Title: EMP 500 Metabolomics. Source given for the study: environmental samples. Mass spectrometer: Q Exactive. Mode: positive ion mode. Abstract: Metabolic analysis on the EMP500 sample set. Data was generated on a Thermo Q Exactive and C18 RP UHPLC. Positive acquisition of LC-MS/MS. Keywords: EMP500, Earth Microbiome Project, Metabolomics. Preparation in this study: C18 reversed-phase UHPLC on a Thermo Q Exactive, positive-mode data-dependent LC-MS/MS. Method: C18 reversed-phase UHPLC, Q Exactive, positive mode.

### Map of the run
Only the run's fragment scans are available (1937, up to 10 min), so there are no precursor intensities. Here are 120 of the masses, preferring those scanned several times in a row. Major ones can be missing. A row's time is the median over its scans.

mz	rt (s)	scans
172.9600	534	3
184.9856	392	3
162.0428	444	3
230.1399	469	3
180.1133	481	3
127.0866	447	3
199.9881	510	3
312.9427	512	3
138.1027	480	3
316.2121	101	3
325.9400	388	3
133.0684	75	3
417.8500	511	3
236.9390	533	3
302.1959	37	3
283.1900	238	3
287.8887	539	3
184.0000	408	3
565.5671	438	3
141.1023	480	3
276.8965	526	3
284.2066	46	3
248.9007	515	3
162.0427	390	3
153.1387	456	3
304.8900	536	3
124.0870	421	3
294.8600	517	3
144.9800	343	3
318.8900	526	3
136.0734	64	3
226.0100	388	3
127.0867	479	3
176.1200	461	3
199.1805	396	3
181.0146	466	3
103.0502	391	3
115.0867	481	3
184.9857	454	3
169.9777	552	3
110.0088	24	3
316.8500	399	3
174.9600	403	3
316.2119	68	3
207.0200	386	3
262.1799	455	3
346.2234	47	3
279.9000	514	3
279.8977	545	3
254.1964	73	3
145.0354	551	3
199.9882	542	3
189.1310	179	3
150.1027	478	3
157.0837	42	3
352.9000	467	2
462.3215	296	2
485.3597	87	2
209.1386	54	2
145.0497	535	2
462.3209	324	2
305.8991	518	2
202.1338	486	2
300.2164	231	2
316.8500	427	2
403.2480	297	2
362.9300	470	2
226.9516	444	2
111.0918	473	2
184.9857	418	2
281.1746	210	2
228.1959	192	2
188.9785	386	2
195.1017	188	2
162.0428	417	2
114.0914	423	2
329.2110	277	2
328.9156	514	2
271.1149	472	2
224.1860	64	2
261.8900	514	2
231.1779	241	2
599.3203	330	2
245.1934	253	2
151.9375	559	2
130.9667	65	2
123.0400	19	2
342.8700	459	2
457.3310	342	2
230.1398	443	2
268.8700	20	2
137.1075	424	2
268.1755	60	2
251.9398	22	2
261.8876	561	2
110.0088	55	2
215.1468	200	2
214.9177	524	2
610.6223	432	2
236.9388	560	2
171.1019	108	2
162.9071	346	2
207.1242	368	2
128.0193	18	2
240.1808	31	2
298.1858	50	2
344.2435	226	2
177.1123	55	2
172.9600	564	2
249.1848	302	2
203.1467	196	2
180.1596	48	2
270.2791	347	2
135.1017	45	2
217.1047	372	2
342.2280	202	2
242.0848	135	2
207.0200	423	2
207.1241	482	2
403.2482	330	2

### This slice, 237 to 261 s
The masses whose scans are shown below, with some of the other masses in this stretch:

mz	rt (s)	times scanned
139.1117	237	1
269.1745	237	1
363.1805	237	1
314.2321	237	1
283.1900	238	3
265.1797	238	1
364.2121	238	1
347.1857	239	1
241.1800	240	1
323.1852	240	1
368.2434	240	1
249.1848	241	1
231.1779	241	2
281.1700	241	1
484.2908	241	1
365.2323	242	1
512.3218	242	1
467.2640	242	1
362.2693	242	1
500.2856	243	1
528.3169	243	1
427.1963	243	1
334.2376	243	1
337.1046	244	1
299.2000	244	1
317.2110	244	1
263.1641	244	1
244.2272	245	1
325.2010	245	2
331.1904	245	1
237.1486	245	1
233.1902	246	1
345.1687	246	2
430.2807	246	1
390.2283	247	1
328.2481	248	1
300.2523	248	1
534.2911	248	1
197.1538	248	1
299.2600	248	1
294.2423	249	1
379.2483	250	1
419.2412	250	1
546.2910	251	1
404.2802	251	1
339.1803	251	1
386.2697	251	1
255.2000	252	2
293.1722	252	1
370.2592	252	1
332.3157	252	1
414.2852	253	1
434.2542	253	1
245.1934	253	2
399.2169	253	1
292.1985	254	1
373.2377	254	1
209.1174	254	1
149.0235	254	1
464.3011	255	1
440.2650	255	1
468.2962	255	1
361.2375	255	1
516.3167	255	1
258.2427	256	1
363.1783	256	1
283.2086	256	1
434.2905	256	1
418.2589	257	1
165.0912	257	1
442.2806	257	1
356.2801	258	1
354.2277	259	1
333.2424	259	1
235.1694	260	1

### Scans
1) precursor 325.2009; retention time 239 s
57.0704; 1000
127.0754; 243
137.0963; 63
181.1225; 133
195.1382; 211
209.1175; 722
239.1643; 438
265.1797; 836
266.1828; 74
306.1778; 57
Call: Ion C18H29O5+, likely [M+H]+ of C18H28O5; structure open.
Fragment ions: 57.0704: C4H9+ | 127.0754: C7H11O2+ | 137.0963: C9H13O+ | 181.1225: C11H17O2+ | 195.1382: C12H19O2+ | 209.1175: C12H17O3+ | 239.1643: C14H23O3+ | 265.1797: C16H25O3+

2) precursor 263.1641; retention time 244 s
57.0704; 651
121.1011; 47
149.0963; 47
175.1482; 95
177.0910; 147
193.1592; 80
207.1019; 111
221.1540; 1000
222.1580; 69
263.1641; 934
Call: The ion is C16H23O3+.
Fragment ions: 57.0704: C4H9+ | 121.1011: C9H13+ | 149.0963: C10H13O+ | 175.1482: C13H19+ | 177.0910: C11H13O2+ | 193.1592: C13H21O+ | 207.1019: C12H15O3+ | 221.1540: C14H21O2+ | 263.1641: C16H23O3+ precursor

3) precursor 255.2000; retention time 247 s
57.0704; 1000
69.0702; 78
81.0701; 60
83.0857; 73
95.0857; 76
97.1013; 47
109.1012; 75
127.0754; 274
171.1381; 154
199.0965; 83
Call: No annotation.

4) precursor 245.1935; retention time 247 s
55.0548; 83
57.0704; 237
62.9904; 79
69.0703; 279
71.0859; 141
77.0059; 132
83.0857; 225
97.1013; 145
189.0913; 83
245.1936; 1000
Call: Ion C14H29OS+, likely [M+H]+ of C14H28OS; structure open.
Fragment ions: 55.0548: C4H7+ | 57.0704: C4H9+ | 62.9904: CH3OS+ | 69.0703: C5H9+ | 71.0859: C5H11+ | 77.0059: C2H5OS+ | 83.0857: C6H11+ | 97.1013: C7H13+ | 245.1936: C14H29OS+ precursor

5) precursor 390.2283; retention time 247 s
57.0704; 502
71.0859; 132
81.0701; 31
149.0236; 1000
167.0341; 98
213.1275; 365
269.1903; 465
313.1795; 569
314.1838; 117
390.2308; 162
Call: Ion formula probably C22H32NO5+.
Fragment ions: 57.0704: C4H9+ | 71.0859: C5H11+ | 149.0236: C8H5O3+ | 167.0341: C8H7O4+ | 213.1275: C15H17O+ | 269.1903: C19H25O+ | 313.1795: C20H25O3+ | 390.2308: C22H32NO5+ precursor

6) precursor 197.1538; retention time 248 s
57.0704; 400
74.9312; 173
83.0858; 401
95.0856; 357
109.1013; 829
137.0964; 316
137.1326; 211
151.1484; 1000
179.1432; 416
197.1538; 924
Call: Ion C12H21O2+, likely [M+H]+ of C12H20O2; structure open.
Fragment ions: 57.0704: C4H9+ | 83.0858: C6H11+ | 95.0856: C7H11+ | 109.1013: C8H13+ | 137.0964: C9H13O+ | 137.1326: C10H17+ | 151.1484: C11H19+ | 179.1432: C12H19O+ | 197.1538: C12H21O2+ precursor

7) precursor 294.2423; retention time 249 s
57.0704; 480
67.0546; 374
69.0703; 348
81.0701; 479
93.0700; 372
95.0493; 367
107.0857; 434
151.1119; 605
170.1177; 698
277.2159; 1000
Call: The ion is C18H32NO2+.
Fragment ions: 57.0704: C4H9+ | 67.0546: C5H7+ | 69.0703: C5H9+ | 81.0701: C6H9+ | 93.0700: C7H9+ | 95.0493: C6H7O+ | 107.0857: C8H11+ | 151.1119: C10H15O+ | 170.1177: C9H16NO2+ | 277.2159: C18H29O2+

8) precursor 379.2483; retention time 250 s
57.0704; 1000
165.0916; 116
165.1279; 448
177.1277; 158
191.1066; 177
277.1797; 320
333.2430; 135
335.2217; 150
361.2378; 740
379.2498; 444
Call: The ion is C22H35O5+.
Fragment ions: 57.0704: C4H9+ | 165.0916: C10H13O2+ | 165.1279: C11H17O+ | 177.1277: C12H17O+ | 191.1066: C12H15O2+ | 277.1797: C17H25O3+ | 333.2430: C21H33O3+ | 335.2217: C20H31O4+ | 361.2378: C22H33O4+ | 379.2498: C22H35O5+ precursor

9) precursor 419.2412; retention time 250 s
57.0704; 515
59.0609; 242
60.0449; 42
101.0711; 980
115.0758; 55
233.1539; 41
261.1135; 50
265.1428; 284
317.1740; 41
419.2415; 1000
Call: Ion formula probably C24H35O6+. A better scan would help confirm this.

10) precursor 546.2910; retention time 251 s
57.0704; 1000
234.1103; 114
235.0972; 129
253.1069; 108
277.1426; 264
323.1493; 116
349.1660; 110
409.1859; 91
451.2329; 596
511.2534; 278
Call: Ion C26H44NO11+, likely [M+NH4]+ of C26H40O11; structure open.
Fragment ions: 57.0704: C4H9+ | 235.0972: C13H15O4+ | 253.1069: C13H17O5+ | 277.1426: C16H21O4+ | 323.1493: C17H23O6+ | 451.2329: C24H35O8+ | 511.2534: C26H39O10+

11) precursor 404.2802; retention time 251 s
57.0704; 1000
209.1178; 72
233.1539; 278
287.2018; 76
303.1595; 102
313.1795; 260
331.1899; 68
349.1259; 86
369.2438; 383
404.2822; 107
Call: The ion is C24H38NO4+.
Fragment ions: 57.0704: C4H9+ | 209.1178: C12H17O3+ | 233.1539: C15H21O2+ | 287.2018: C19H27O2+ | 303.1595: C18H23O4+ | 331.1899: C20H27O4+ | 369.2438: C24H33O3+ | 404.2822: C24H38NO4+ precursor

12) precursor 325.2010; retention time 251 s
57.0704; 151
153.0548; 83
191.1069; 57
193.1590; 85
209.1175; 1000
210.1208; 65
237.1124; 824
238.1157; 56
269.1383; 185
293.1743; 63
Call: Ion C18H29O5+, likely [M+H]+ of C18H28O5; structure open.
Fragment ions: 57.0704: C4H9+ | 153.0548: C8H9O3+ | 191.1069: C12H15O2+ | 193.1590: C13H21O+ | 209.1175: C12H17O3+ | 237.1124: C13H17O4+ | 269.1383: C14H21O5+ | 293.1743: C17H25O4+

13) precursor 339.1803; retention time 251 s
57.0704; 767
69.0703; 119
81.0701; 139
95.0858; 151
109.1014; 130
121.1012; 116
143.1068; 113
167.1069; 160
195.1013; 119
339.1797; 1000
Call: Ion formula probably C18H27O6+.
Fragment ions: 57.0704: C4H9+ | 69.0703: C5H9+ | 81.0701: C6H9+ | 95.0858: C7H11+ | 109.1014: C8H13+ | 121.1012: C9H13+ | 143.1068: C8H15O2+ | 167.1069: C10H15O2+ | 195.1013: C11H15O3+ | 339.1797: C18H27O6+ precursor

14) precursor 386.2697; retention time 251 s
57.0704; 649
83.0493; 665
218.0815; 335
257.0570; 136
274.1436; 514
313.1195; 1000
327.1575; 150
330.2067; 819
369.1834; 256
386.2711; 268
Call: Ion C24H36NO3+, likely [M+H]+ of C24H35NO3; structure open.
Fragment ions: 57.0704: C4H9+ | 83.0493: C5H7O+ | 218.0815: C12H12NO3+ | 274.1436: C16H20NO3+ | 330.2067: C20H28NO3+ | 386.2711: C24H36NO3+ precursor

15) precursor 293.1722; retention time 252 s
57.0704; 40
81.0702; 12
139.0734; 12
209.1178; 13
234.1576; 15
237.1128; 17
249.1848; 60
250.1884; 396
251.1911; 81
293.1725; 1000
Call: Ion formula probably C15H26NaO4+. This ion alone may not settle the call.

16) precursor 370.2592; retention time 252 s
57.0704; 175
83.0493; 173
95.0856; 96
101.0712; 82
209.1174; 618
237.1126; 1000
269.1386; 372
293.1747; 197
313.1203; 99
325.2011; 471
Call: Ion formula probably C20H36NO5+.
Fragment ions: 57.0704: C4H9+ | 83.0493: C5H7O+ | 95.0856: C7H11+ | 209.1174: C12H17O3+ | 269.1386: C14H21O5+ | 293.1747: C17H25O4+ | 325.2011: C18H29O5+

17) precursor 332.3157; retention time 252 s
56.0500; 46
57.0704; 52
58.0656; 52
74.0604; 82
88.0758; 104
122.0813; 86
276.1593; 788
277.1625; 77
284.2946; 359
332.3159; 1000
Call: Ion formula probably C19H42NO3+.

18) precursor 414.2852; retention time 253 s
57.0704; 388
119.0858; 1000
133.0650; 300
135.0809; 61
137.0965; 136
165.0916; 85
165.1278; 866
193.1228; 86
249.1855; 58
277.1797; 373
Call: Ion C22H40NO6+, likely [M+NH4]+ of C22H36O6; structure open.
Fragment ions: 57.0704: C4H9+ | 119.0858: C9H11+ | 133.0650: C9H9O+ | 135.0809: C9H11O+ | 137.0965: C9H13O+ | 165.0916: C10H13O2+ | 165.1278: C11H17O+ | 193.1228: C12H17O2+ | 249.1855: C16H25O2+

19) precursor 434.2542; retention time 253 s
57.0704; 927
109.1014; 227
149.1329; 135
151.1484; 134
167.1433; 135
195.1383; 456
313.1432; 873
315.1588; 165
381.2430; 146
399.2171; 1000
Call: Ion C24H36NO6+, likely [M+NH4]+ of C24H32O6; structure open.
Fragment ions: 57.0704: C4H9+ | 109.1014: C8H13+ | 149.1329: C11H17+ | 151.1484: C11H19+ | 167.1433: C11H19O+ | 195.1383: C12H19O2+ | 315.1588: C19H23O4+ | 399.2171: C24H31O5+

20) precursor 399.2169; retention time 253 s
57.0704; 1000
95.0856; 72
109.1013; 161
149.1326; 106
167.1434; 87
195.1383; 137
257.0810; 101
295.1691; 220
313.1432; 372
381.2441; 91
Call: Elutes with scan 19, and together they fit one molecule, C24H32O6, as [M+NH4]+ there and [M+H-H2O]+ here. So this ion is probably C24H31O5+.
Fragment ions: 57.0704: C4H9+ | 95.0856: C7H11+ | 109.1013: C8H13+ | 149.1326: C11H17+ | 167.1434: C11H19O+ | 195.1383: C12H19O2+ | 257.0810: C15H13O4+ | 295.1691: C20H23O2+ | 313.1432: C19H21O4+

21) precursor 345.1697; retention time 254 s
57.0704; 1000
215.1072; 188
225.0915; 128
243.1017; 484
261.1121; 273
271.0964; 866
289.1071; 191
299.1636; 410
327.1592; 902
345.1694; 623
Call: The ion is C20H25O5+.
Fragment ions: 57.0704: C4H9+ | 215.1072: C14H15O2+ | 225.0915: C15H13O2+ | 243.1017: C15H15O3+ | 261.1121: C15H17O4+ | 271.0964: C16H15O4+ | 289.1071: C16H17O5+ | 299.1636: C19H23O3+ | 327.1592: C20H23O4+ | 345.1694: C20H25O5+ precursor

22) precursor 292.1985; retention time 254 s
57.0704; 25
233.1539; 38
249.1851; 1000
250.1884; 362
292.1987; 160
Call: Ion formula probably C18H27O3+. The selected precursor is its M+1 isotope peak.

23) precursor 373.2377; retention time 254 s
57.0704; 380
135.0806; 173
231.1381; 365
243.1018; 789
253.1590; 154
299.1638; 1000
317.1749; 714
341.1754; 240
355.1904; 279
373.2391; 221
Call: Ion C23H33O4+, likely [M+H]+ of C23H32O4; structure open.
Fragment ions: 57.0704: C4H9+ | 135.0806: C9H11O+ | 231.1381: C15H19O2+ | 243.1018: C15H15O3+ | 253.1590: C18H21O+ | 299.1638: C19H23O3+ | 317.1749: C19H25O4+ | 373.2391: C23H33O4+ precursor

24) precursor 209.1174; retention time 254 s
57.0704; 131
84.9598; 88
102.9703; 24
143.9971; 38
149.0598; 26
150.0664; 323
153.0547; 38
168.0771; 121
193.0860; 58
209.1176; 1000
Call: Ion formula probably C12H17O3+.

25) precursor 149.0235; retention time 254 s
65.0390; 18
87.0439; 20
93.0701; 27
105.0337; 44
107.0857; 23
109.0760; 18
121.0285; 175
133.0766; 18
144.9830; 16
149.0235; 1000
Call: The ion is C8H5O3+.
Fragment ions: 65.0390: C5H5+ | 105.0337: C7H5O+ | 121.0285: C7H5O2+ | 149.0235: C8H5O3+ precursor

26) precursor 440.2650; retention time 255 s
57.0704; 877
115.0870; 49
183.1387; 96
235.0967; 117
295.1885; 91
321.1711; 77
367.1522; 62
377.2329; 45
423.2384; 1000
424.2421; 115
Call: Ion formula probably C23H38NO7+.
Fragment ions: 57.0704: C4H9+ | 183.1387: C11H19O2+ | 235.0967: C13H15O4+ | 321.1711: C18H25O5+ | 377.2329: C22H33O5+ | 423.2384: C23H35O7+

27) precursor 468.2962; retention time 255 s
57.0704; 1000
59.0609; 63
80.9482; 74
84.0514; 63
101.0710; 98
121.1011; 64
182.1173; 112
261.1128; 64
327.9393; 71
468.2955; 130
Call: By mass alone: 121.1011 C9H13+, 101.0710 C4H9N2O+, 59.0609 C2H7N2+, 57.0704 C4H9+.

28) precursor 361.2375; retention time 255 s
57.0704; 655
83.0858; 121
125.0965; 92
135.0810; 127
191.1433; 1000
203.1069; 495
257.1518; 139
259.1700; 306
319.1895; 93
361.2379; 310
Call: Ion C22H33O4+, likely [M+H]+ of C22H32O4; structure open.
Fragment ions: 57.0704: C4H9+ | 83.0858: C6H11+ | 125.0965: C8H13O+ | 135.0810: C9H11O+ | 191.1433: C13H19O+ | 203.1069: C13H15O2+ | 259.1700: C17H23O2+ | 319.1895: C19H27O4+ | 361.2379: C22H33O4+ precursor

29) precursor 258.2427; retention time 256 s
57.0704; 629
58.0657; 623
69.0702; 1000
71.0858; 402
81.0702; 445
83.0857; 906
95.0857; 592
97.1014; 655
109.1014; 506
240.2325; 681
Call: The ion is C15H32NO2+.
Fragment ions: 57.0704: C4H9+ | 58.0657: C3H8N+ | 69.0702: C5H9+ | 71.0858: C5H11+ | 81.0702: C6H9+ | 83.0857: C6H11+ | 95.0857: C7H11+ | 97.1014: C7H13+ | 109.1014: C8H13+ | 240.2325: C15H30NO+

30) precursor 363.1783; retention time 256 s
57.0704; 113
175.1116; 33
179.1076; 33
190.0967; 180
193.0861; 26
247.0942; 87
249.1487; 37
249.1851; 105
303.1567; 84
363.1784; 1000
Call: Ion C18H28NaO6+, likely [M+Na]+ of C18H28O6; structure open.
Fragment ions: 57.0704: C4H9+ | 175.1116: C12H15O+ | 179.1076: C11H15O2+ | 193.0861: C11H13O3+ | 247.0942: C12H16NaO4+ | 249.1487: C15H21O3+ | 249.1851: C16H25O2+ | 303.1567: C16H24NaO4+ | 363.1784: C18H28NaO6+ precursor

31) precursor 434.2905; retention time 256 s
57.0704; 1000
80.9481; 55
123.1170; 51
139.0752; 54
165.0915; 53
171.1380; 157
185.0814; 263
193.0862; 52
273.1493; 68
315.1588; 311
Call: Ion formula probably C25H40NO5+.
Fragment ions: 57.0704: C4H9+ | 123.1170: C9H15+ | 139.0752: C8H11O2+ | 165.0915: C10H13O2+ | 171.1380: C10H19O2+ | 185.0814: C9H13O4+ | 193.0862: C11H13O3+ | 273.1493: C17H21O3+

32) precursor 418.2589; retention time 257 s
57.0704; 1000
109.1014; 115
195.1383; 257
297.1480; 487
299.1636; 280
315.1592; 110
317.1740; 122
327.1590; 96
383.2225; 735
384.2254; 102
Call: Ion C24H36NO5+, likely [M+NH4]+ of C24H32O5; structure open.
Fragment ions: 57.0704: C4H9+ | 109.1014: C8H13+ | 195.1383: C12H19O2+ | 299.1636: C19H23O3+ | 315.1592: C19H23O4+ | 317.1740: C19H25O4+ | 383.2225: C24H31O4+

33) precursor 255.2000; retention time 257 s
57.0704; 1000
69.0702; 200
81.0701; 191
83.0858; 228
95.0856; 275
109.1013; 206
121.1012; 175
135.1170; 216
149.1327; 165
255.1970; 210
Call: Unknown.

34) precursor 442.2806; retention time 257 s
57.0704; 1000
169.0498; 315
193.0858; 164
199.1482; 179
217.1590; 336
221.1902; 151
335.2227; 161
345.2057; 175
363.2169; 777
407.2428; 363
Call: Ion C23H40NO7+, likely [M+NH4]+ of C23H36O7; structure open.
Fragment ions: 57.0704: C4H9+ | 169.0498: C8H9O4+ | 193.0858: C11H13O3+ | 199.1482: C15H19+ | 217.1590: C15H21O+ | 221.1902: C15H25O+ | 335.2227: C20H31O4+ | 345.2057: C21H29O4+ | 363.2169: C21H31O5+ | 407.2428: C23H35O6+

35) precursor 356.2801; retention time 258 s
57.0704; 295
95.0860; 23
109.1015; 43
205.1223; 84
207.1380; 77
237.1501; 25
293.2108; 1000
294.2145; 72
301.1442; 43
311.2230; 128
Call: The ion is C20H38NO4+.
Fragment ions: 57.0704: C4H9+ | 109.1015: C8H13+ | 293.2108: C18H29O3+ | 311.2230: C18H31O4+

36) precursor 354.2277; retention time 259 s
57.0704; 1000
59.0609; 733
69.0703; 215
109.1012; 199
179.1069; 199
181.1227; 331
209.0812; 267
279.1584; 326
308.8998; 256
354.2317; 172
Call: Ion C19H32NO5+, likely [M+NH4]+ of C19H28O5; structure open.
Fragment ions: 57.0704: C4H9+ | 69.0703: C5H9+ | 109.1012: C8H13+ | 179.1069: C11H15O2+ | 181.1227: C11H17O2+ | 209.0812: C11H13O4+ | 279.1584: C16H23O4+ | 354.2317: C19H32NO5+ precursor

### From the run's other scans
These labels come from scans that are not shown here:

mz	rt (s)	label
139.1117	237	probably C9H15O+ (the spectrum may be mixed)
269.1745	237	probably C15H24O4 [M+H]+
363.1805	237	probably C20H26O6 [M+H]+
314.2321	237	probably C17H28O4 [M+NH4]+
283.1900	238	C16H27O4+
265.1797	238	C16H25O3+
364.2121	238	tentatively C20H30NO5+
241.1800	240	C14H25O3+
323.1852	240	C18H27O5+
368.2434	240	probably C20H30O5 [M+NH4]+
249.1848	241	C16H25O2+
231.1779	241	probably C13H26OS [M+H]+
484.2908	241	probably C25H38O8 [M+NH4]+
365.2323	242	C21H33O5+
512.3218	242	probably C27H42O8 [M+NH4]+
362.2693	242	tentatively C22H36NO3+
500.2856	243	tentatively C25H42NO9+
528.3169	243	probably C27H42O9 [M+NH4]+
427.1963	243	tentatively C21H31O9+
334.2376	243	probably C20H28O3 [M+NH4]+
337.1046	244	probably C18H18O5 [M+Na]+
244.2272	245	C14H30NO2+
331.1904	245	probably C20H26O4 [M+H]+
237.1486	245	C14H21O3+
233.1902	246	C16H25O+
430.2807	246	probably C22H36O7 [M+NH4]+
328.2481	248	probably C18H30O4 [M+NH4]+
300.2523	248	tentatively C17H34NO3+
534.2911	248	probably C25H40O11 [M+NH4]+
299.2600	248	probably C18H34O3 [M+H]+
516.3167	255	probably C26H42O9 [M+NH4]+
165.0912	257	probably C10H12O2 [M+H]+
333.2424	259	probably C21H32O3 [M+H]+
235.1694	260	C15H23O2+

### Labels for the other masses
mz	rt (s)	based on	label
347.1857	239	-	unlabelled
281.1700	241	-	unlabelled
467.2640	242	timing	probably [M+H]+ of the molecule that gives 484.2908 (C25H38O8)
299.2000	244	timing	probably [M+H-H2O]+ of the molecule that gives 334.2376 (C20H28O3)
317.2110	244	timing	probably [M+H]+ of the molecule that gives 334.2376 (C20H28O3)
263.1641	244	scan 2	C16H23O3+
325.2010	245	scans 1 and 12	probably C18H28O5 [M+H]+
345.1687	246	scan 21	C20H25O5+
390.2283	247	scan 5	tentatively C22H32NO5+
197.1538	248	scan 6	probably C12H20O2 [M+H]+
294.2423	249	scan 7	C18H32NO2+
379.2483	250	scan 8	C22H35O5+
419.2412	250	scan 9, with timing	tentatively C24H35O6+, though it may just be [M+Na]+ of the molecule that gives 414.2852 (C22H36O6)
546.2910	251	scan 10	probably C26H40O11 [M+NH4]+
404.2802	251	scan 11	C24H38NO4+
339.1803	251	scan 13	tentatively C18H27O6+
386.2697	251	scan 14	probably C24H35NO3 [M+H]+
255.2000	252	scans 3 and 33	unlabelled
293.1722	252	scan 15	tentatively C15H26NaO4+
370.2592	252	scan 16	tentatively C20H36NO5+
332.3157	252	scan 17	tentatively C19H42NO3+
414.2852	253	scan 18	probably C22H36O6 [M+NH4]+
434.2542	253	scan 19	probably C24H32O6 [M+NH4]+
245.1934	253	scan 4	probably C14H28OS [M+H]+
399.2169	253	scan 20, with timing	probably [M+H-H2O]+ of the molecule that gives 434.2542 (C24H32O6)
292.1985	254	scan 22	perhaps an isotope peak of C18H27O3+
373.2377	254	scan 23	probably C23H32O4 [M+H]+
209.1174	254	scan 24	tentatively C12H17O3+
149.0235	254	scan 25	C8H5O3+
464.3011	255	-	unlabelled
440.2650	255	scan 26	tentatively C23H38NO7+
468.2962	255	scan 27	unlabelled
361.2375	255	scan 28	probably C22H32O4 [M+H]+
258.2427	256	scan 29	C15H32NO2+
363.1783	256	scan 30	probably C18H28O6 [M+Na]+
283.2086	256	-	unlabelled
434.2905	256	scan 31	tentatively C25H40NO5+
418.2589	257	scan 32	probably C24H32O5 [M+NH4]+
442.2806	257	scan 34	probably C23H36O7 [M+NH4]+
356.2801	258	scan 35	C20H38NO4+
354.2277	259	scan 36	probably C19H28O5 [M+NH4]+

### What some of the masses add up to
- At 241 s, 2 masses probably come from one molecule, C25H38O8: 484.2908 [M+NH4]+ and 467.2640 [M+H]+.
- At 243 s, 3 masses probably come from one molecule, C20H28O3: 334.2376 [M+NH4]+, 317.2110 [M+H]+ and 299.2000 [M+H-H2O]+.
- At 253 s, 2 masses probably come from one molecule, C24H32O6: 434.2542 [M+NH4]+ and 399.2169 [M+H-H2O]+.